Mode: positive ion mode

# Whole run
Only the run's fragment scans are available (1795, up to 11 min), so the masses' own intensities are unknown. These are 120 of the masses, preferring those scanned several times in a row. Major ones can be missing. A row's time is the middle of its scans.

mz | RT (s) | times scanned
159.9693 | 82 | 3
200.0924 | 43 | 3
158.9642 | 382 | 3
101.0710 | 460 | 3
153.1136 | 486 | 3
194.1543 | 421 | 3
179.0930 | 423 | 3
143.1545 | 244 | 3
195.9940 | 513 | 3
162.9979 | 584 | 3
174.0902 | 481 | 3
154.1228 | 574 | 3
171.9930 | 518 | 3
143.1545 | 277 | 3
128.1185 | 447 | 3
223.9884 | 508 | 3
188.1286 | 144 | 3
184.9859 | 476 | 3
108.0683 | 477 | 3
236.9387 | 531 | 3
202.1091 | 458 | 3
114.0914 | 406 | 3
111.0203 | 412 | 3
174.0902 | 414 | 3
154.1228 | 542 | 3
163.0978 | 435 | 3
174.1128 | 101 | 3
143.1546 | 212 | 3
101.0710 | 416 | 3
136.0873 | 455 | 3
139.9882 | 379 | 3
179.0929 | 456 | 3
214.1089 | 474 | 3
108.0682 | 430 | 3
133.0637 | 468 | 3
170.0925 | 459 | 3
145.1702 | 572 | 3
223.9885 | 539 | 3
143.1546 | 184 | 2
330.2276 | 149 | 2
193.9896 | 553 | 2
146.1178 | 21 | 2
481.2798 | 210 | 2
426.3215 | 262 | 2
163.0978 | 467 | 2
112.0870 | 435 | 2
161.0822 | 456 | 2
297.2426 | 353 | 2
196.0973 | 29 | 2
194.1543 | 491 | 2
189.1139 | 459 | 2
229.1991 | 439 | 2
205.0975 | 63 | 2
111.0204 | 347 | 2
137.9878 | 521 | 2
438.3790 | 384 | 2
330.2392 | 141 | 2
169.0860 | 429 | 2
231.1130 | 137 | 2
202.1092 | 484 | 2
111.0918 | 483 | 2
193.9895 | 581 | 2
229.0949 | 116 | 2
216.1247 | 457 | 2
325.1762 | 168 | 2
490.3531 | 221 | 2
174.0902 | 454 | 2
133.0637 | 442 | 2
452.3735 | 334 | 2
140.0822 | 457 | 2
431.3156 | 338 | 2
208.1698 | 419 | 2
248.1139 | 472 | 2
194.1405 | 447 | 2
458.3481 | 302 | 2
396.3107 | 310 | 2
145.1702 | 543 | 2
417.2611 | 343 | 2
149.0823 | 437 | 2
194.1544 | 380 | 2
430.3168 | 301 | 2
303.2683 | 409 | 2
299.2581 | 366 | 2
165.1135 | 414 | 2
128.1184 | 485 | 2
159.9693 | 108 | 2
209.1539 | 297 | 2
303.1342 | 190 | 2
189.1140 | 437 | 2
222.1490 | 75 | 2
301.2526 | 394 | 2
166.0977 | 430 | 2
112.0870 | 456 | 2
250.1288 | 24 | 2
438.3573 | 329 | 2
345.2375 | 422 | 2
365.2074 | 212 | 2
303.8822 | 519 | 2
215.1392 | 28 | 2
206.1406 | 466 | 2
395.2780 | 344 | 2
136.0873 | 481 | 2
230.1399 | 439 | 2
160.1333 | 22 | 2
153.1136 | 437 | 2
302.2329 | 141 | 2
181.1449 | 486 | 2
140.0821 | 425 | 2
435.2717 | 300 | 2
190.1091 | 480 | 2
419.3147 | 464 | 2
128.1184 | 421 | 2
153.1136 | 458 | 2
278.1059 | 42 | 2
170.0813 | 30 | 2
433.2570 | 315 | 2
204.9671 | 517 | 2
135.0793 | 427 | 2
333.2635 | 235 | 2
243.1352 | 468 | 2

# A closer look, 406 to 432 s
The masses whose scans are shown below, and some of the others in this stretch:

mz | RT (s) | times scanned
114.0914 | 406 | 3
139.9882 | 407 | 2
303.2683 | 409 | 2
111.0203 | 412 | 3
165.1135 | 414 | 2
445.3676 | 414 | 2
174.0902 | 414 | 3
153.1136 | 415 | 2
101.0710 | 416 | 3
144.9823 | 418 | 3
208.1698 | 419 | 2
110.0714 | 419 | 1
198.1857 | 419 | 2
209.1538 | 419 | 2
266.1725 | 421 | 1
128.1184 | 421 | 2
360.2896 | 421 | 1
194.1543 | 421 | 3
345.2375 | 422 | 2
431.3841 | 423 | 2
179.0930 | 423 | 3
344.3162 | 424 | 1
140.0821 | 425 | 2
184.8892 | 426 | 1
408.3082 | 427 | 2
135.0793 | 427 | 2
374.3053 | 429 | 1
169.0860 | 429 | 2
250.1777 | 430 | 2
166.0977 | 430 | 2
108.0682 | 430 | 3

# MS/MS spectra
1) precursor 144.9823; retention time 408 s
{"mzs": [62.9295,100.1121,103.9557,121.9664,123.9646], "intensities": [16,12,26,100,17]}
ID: Reads as inorganic or metal-containing ion. Estimated probability 0.80.

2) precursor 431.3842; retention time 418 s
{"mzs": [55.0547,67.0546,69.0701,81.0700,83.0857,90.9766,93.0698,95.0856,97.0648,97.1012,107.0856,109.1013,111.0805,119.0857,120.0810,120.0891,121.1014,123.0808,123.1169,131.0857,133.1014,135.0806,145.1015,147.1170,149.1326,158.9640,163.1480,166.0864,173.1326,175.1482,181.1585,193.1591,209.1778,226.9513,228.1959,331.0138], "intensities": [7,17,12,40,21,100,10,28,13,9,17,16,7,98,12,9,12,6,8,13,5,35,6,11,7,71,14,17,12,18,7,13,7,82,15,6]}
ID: Small ions: 173.1326 C13H17+, 163.1480 C12H19+, 149.1326 C11H17+, 147.1170 C11H15+, 145.1015 C11H13+, 135.0806 C9H11O+, 133.1014 C10H13+, 131.0857 C10H11+, 123.1169 C9H15+, 123.0808 C8H11O+, 121.1014 C9H13+, 120.0810 C8H10N+, 119.0857 C9H11+, 111.0805 C7H11O+, 109.1013 C8H13+, 107.0856 C8H11+, 97.1012 C7H13+, 97.0648 C6H9O+, 95.0856 C7H11+, 93.0698 C7H9+, 83.0857 C6H11+, 81.0700 C6H9+, 69.0701 C5H9+, 67.0546 C5H7+, 55.0547 C4H7+. No formula scored well. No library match.

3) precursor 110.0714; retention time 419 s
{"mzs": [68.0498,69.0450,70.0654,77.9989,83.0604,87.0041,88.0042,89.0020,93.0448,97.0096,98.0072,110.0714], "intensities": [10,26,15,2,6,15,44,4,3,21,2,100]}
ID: The ion is C5H8N3+. This scan alone may not settle the call.

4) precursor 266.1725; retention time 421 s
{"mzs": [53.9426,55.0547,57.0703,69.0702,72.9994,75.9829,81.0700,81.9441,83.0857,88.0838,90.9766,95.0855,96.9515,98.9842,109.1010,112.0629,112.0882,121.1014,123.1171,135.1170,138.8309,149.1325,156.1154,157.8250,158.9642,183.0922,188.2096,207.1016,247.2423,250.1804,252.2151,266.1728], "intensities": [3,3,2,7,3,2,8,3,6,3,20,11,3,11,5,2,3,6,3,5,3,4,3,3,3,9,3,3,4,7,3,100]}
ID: The ion is C13H25NNaO3+. Another ion of the same compound would help confirm this. Estimated probability 0.92.
Annotated peaks:
  266.1728: C13H25NNaO3+ (precursor)
  149.1325: C11H17+
  135.1170: C10H15+
  123.1171: C9H15+ (C4H10NNaO3 lost)
  121.1014: C9H13+
  109.1010: C8H13+ (C5H12NNaO3 lost)
  95.0855: C7H11+ (C6H14NNaO3 lost)
  83.0857: C6H11+ (C7H14NNaO3 lost)
  81.0700: C6H9+ (C7H16NNaO3 lost)
  69.0702: C5H9+ (C8H16NNaO3 lost)
  57.0703: C4H9+
  55.0547: C4H7+

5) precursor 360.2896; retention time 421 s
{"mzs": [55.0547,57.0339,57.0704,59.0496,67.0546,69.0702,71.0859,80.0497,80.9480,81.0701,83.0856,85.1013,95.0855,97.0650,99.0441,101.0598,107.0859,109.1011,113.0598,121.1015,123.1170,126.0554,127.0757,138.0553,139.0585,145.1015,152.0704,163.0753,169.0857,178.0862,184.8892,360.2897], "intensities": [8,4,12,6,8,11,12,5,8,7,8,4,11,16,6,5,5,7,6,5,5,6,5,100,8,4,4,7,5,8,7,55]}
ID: Ion formula probably C23H38NO2+. Estimated probability 0.72.
Annotated peaks:
  360.2897: C23H38NO2+ (precursor)
  178.0862: C10H12NO2+ (C13H26 lost)
  163.0753: C10H11O2+ (C13H27N lost)
  152.0704: C8H10NO2+
  145.1015: C11H13+
  138.0553: C7H8NO2+
  127.0757: C7H11O2+
  126.0554: C6H8NO2+
  123.1170: C9H15+
  121.1015: C9H13+
  113.0598: C6H9O2+
  109.1011: C8H13+
  107.0859: C8H11+
  101.0598: C5H9O2+
  99.0441: C5H7O2+
  97.0650: C6H9O+
  95.0855: C7H11+
  85.1013: C6H13+
  83.0856: C6H11+
  81.0701: C6H9+
  80.0497: C5H6N+
  71.0859: C5H11+
  69.0702: C5H9+
  67.0546: C5H7+
  59.0496: C3H7O+
  57.0704: C4H9+
  57.0339: C3H5O+
  55.0547: C4H7+

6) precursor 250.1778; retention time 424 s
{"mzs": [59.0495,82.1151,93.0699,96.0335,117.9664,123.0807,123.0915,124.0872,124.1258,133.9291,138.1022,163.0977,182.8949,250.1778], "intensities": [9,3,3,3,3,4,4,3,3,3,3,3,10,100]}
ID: The ion is C13H25NNaO2+. Another ion of the same compound would help confirm this.

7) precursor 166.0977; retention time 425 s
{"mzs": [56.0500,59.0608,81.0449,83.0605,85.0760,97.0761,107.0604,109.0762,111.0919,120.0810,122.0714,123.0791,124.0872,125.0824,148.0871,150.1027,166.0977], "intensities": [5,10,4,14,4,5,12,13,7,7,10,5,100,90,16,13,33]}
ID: C8H12N3O+; most likely C8H11N3O as [M+H]+. No structure assigned. Estimated probability 0.87.
Ranked candidates for C8H11N3O [M+H]+:
  9% N-(2,5-dimethylpyrimidin-4-yl)acetamide, CC(=O)Nc1nc(C)ncc1C (in silico)
  4% CC(=O)Nc1cnc(C)nc1C (in silico)
  4% CC(=O)Nc1nc(C)cnc1C (in silico)
  83% not listed
Annotated peaks:
  166.0977: C8H12N3O+ (precursor)
  148.0871: C8H10N3+ (H2O lost)
  124.0872: C6H10N3+ (C2H2O lost)
  122.0714: C6H8N3+ (C2H4O lost)
  111.0919: C6H11N2+ (C2HNO lost)
  109.0762: C6H9N2+ (C2H3NO lost)
  107.0604: C6H7N2+ (C2H5NO lost)
  97.0761: C5H9N2+ (C3H3NO lost)
  85.0760: C4H9N2+ (C4H3NO lost)
  83.0605: C4H7N2+ (C4H5NO lost)
  81.0449: C4H5N2+ (C4H7NO lost)
  59.0608: C2H7N2+ (C6H5NO lost)
  56.0500: C3H6N+ (C5H6N2O lost)

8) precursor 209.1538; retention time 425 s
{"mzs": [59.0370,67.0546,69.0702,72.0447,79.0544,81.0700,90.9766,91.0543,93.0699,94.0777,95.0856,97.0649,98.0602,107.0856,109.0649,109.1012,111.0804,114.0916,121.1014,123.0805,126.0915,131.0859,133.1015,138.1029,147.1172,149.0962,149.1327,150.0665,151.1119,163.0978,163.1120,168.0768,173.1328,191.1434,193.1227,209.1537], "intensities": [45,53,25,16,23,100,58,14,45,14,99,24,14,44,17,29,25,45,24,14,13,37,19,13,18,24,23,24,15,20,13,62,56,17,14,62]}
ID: Neutral losses: H2O to 191.1434, 2 H2O to 173.1328, C2H6O to 163.1120, C2H4O2 to 149.1327. Small ions: 163.1120 C11H15O+, 151.1119 C10H15O+, 149.1327 C11H17+, 149.0962 C10H13O+, 147.1172 C11H15+, 138.1029 C7H12N3+, 133.1015 C10H13+, 123.0805 C8H11O+, 121.1014 C9H13+, 111.0804 C7H11O+, 109.1012 C8H13+, 109.0649 C7H9O+, 107.0856 C8H11+, 97.0649 C6H9O+, 95.0856 C7H11+, 93.0699 C7H9+, 91.0543 C7H7+, 81.0700 C6H9+, 79.0544 C6H7+, 69.0702 C5H9+, 67.0546 C5H7+. No formula scored well. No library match.

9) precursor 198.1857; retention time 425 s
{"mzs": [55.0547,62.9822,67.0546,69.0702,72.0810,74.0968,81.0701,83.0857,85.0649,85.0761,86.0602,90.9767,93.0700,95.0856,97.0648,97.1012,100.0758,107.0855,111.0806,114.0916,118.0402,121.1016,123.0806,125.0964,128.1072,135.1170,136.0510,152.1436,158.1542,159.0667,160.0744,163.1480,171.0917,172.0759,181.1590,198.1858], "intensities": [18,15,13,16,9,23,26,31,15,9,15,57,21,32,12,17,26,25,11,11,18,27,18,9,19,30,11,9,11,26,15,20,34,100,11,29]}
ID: C12H24NO+; most likely C12H23NO as [M+H]+. No structure assigned. Estimated probability 0.85.
Annotated peaks:
  198.1858: C12H24NO+ (precursor)
  181.1590: C12H21O+ (NH3 lost)
  163.1480: C12H19+ (H2O + NH3 lost)
  158.1542: C9H20NO+ (C3H4 lost)
  152.1436: C10H18N+ (C2H6O lost)
  135.1170: C10H15+
  128.1072: C7H14NO+ (C5H10 lost)
  125.0964: C8H13O+ (C4H11N lost)
  121.1016: C9H13+
  114.0916: C6H12NO+ (C6H12 lost)
  111.0806: C7H11O+ (C5H13N lost)
  107.0855: C8H11+
  100.0758: C5H10NO+ (C7H14 lost)
  97.1012: C7H13+ (C5H11NO lost)
  97.0648: C6H9O+ (C6H15N lost)
  95.0856: C7H11+ (C5H13NO lost)
  93.0700: C7H9+
  86.0602: C4H8NO+ (C8H16 lost)
  85.0649: C5H9O+ (C7H15N lost)
  83.0857: C6H11+ (C6H13NO lost)
  81.0701: C6H9+ (C6H15NO lost)
  74.0968: C4H12N+ (C8H12O lost)
  72.0810: C4H10N+ (C8H14O lost)
  69.0702: C5H9+ (C7H15NO lost)
  67.0546: C5H7+ (C7H17NO lost)
  55.0547: C4H7+ (C8H17NO lost)

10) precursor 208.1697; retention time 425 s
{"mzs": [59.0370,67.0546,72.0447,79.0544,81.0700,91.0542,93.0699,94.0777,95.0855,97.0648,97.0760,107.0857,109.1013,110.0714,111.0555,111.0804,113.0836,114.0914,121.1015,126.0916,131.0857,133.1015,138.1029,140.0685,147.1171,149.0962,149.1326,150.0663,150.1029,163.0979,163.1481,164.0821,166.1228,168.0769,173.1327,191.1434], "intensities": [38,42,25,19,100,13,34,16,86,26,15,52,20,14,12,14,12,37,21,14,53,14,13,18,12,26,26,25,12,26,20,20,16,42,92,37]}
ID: Tentatively the lipid FA 13:3 amide (C13H21NO, [M+H]+). Estimated probability 0.53.
Annotated peaks:
  191.1434: C13H19O+ (NH3 lost)
  173.1327: C13H17+ (H2O + NH3 lost)
  166.1228: C10H16NO+ (C3H6 lost)
  163.1481: C12H19+ (CH3NO lost)
  149.1326: C11H17+ (C2H5NO lost)
  149.0962: C10H13O+ (C3H9N lost)
  147.1171: C11H15+ (C2H7NO lost)
  133.1015: C10H13+ (C3H9NO lost)
  131.0857: C10H11+
  126.0916: C7H12NO+ (C6H10 lost)
  121.1015: C9H13+ (C4H9NO lost)
  114.0914: C6H12NO+ (C7H10 lost)
  111.0804: C7H11O+ (C6H11N lost)
  109.1013: C8H13+ (C5H9NO lost)
  107.0857: C8H11+ (C5H11NO lost)
  97.0648: C6H9O+ (C7H13N lost)
  95.0855: C7H11+ (C6H11NO lost)
  93.0699: C7H9+ (C6H13NO lost)
  91.0542: C7H7+ (C6H15NO lost)
  81.0700: C6H9+ (C7H13NO lost)
  79.0544: C6H7+ (C7H15NO lost)
  72.0447: C3H6NO+ (C10H16 lost)
  67.0546: C5H7+ (C8H15NO lost)

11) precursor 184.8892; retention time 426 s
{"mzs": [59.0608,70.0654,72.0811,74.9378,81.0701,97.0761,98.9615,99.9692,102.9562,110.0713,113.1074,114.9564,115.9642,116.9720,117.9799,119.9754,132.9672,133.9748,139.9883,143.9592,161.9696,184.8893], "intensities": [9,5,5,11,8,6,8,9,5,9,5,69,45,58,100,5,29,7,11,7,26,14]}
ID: Reads as inorganic or metal-containing ion. Estimated probability 0.80.

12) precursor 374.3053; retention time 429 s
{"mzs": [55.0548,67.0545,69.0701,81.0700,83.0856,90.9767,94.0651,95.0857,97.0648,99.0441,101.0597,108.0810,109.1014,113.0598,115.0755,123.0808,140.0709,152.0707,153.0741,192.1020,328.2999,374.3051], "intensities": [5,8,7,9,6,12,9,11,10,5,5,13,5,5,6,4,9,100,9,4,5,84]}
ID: The ion is C24H40NO2+. Estimated probability 0.98.
Annotated peaks:
  374.3051: C24H40NO2+ (precursor)
  328.2999: C23H38N+ (CH2O2 lost)
  192.1020: C11H14NO2+ (C13H26 lost)
  152.0707: C8H10NO2+
  140.0709: C7H10NO2+
  123.0808: C8H11O+
  115.0755: C6H11O2+
  113.0598: C6H9O2+
  109.1014: C8H13+
  108.0810: C7H10N+
  101.0597: C5H9O2+
  99.0441: C5H7O2+
  97.0648: C6H9O+
  95.0857: C7H11+
  94.0651: C6H8N+
  83.0856: C6H11+
  81.0700: C6H9+
  69.0701: C5H9+
  67.0545: C5H7+
  55.0548: C4H7+

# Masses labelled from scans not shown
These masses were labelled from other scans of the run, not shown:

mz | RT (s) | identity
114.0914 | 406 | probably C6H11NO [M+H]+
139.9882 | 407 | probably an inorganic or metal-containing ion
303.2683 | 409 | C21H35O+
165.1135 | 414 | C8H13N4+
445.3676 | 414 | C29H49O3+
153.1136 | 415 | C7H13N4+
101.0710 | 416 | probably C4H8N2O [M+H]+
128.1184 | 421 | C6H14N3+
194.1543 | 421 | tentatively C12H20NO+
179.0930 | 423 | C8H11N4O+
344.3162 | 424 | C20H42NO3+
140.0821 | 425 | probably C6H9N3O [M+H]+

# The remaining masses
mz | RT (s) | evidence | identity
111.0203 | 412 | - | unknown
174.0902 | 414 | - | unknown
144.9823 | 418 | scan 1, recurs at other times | probably an inorganic or metal-containing ion (perhaps background, or a peak's tail)
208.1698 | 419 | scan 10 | tentatively FA 13:3 amide, C13H21NO [M+H]+
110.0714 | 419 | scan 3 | probably C5H8N3+
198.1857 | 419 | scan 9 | probably C12H23NO [M+H]+
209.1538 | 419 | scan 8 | unknown
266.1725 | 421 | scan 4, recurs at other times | probably C13H25NNaO3+ (perhaps background, or a peak's tail)
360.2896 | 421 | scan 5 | tentatively C23H38NO2+
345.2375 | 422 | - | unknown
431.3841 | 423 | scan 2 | unknown
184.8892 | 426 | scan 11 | probably an inorganic or metal-containing ion
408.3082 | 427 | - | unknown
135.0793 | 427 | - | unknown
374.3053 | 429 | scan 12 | C24H40NO2+
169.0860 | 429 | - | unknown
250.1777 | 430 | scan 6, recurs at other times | probably C13H25NNaO2+ (perhaps background, or a peak's tail)
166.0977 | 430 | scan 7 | probably C8H11N3O [M+H]+
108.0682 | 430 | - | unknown